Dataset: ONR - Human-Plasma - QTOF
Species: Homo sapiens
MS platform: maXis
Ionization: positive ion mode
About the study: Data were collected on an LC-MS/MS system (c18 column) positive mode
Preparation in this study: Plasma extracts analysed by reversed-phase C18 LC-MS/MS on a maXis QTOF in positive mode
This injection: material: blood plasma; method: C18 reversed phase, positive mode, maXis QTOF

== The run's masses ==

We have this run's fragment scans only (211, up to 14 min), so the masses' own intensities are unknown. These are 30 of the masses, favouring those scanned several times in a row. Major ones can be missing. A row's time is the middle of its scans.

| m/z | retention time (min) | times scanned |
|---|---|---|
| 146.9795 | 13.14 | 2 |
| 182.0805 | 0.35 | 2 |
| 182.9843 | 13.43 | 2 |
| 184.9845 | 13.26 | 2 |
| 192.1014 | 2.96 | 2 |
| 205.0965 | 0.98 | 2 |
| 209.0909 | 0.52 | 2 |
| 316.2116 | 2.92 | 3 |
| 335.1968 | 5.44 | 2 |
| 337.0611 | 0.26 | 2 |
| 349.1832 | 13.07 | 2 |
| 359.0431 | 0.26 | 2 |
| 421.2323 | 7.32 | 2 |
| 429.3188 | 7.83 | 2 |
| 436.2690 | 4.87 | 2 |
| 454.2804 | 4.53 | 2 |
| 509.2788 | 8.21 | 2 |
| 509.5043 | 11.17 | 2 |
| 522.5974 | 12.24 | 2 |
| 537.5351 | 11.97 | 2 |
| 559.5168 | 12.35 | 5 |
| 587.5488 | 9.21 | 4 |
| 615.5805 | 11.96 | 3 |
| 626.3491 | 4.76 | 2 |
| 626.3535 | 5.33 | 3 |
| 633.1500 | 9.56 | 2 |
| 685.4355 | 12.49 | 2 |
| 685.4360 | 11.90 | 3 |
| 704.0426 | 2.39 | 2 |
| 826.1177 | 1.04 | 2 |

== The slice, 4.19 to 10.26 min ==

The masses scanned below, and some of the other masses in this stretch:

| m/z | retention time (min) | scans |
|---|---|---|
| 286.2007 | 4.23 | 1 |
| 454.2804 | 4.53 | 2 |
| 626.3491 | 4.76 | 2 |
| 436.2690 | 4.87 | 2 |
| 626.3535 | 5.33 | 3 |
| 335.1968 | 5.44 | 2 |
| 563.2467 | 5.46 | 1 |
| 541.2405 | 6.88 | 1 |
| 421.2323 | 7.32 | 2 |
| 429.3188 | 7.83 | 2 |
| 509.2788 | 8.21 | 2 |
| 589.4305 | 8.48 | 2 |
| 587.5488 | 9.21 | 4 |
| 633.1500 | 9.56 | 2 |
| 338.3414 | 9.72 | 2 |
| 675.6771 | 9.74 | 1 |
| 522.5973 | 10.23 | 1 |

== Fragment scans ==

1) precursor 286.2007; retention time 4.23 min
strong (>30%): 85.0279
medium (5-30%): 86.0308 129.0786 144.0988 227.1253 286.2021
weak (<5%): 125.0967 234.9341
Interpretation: Ion formula C15H28NO4+; adduct and structure open. Confidence 1.00. Class: Fatty Acyls.
Fragment ions:
- m/z 85.0279 C4H5O2+
- m/z 125.0967 C8H13O+ loss of C7H15NO3
- m/z 227.1253 C12H19O4+ loss of C3H9N
- m/z 286.2021 C15H28NO4+ precursor

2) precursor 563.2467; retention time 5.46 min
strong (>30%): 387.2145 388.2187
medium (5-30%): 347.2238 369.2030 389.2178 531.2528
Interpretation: C27H40NaO11+; most likely C27H40O11 as [M+Na]+. No structure assigned. Confidence 0.94.
Possible structures for C27H40O11 [M+Na]+ (probability):
- CC12CCC(OC3OC(C(=O)O)C(O)C(O)C3O)CC1CCC1C2C(=O)CC2(C)C1CCC2(O)C(=O)CO, p=14%
- not listed, p=86%

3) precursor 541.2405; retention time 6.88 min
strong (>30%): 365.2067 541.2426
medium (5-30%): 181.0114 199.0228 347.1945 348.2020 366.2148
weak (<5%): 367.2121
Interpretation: C28H38NaO9+; most likely C28H38O9 as [M+Na]+. No structure assigned. Confidence 0.98.
Fragment ions:
- m/z 181.0114 C8H5O5+
- m/z 199.0228 C8H7O6+
- m/z 347.1945 C22H28NaO2+ loss of C6H10O7
- m/z 365.2067 C22H30NaO3+ loss of C6H8O6
- m/z 541.2426 C28H38NaO9+ precursor

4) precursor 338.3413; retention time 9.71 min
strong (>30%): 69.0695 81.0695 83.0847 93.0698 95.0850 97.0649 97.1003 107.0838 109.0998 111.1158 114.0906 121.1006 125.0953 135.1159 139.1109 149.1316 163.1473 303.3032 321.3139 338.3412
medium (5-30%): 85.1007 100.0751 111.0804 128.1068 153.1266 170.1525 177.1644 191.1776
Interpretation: Ion formula C22H44NO+; adduct and structure open. Confidence 1.00.
Fragment ions:
- m/z 69.0695 C5H9+
- m/z 81.0695 C6H9+
- m/z 83.0847 C6H11+
- m/z 85.1007 C6H13+
- m/z 93.0698 C7H9+
- m/z 95.0850 C7H11+
- m/z 97.0649 C6H9O+
- m/z 97.1003 C7H13+
- m/z 100.0751 C5H10NO+
- m/z 107.0838 C8H11+
- m/z 109.0998 C8H13+
- m/z 111.0804 C7H11O+
- m/z 111.1158 C8H15+
- m/z 114.0906 C6H12NO+
- m/z 121.1006 C9H13+
- m/z 125.0953 C8H13O+
- m/z 128.1068 C7H14NO+
- m/z 135.1159 C10H15+
- m/z 139.1109 C9H15O+ loss of C13H29N
- m/z 149.1316 C11H17+
- m/z 153.1266 C10H17O+ loss of C12H27N
- m/z 163.1473 C12H19+
- m/z 170.1525 C10H20NO+ loss of C12H24
- m/z 303.3032 C22H39+ loss of H2O + NH3
- m/z 321.3139 C22H41O+ loss of NH3
- m/z 338.3412 C22H44NO+ precursor

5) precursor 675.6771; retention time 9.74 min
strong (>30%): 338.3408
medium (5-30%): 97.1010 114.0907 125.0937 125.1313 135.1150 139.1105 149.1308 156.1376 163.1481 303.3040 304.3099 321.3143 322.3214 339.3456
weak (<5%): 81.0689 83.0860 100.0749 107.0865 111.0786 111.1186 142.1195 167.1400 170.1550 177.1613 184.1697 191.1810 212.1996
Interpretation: Ion formula C44H87N2O2+; adduct and structure open. Confidence 0.99.
Fragment ions:
- m/z 83.0860 C6H11+
- m/z 97.1010 C7H13+
- m/z 114.0907 C6H12NO+
- m/z 125.1313 C9H17+
- m/z 135.1150 C10H15+
- m/z 139.1105 C9H15O+
- m/z 149.1308 C11H17+
- m/z 156.1376 C9H18NO+
- m/z 163.1481 C12H19+
- m/z 184.1697 C11H22NO+
- m/z 303.3040 C22H39+
- m/z 321.3143 C22H41O+
- m/z 338.3408 C22H44NO+

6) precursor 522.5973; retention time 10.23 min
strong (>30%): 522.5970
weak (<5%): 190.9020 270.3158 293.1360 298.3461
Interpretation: Ion formula C36H76N+; adduct and structure open. Confidence 0.98. Class: Organonitrogen compounds.
Fragment ions:
- m/z 270.3158 C18H40N+
- m/z 298.3461 C20H44N+
- m/z 522.5970 C36H76N+ precursor

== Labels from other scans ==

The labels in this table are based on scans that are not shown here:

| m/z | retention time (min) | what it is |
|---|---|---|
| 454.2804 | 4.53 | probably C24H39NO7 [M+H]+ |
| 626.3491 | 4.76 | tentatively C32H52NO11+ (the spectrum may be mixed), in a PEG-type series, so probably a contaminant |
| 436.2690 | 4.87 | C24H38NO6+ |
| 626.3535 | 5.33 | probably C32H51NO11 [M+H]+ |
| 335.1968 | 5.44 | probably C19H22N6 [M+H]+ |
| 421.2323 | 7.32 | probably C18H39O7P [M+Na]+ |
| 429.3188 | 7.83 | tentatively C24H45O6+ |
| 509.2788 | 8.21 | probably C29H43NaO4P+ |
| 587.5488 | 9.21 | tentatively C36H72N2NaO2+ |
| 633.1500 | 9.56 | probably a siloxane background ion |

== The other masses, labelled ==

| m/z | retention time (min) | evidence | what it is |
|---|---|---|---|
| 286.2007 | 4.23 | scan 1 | C15H28NO4+ |
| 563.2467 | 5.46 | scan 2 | probably C27H40O11 [M+Na]+ |
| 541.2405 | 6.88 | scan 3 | probably C28H38O9 [M+Na]+ |
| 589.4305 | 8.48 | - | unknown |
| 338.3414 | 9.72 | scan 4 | C22H44NO+ |
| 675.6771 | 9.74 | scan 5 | C44H87N2O2+ |
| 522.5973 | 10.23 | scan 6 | C36H76N+ |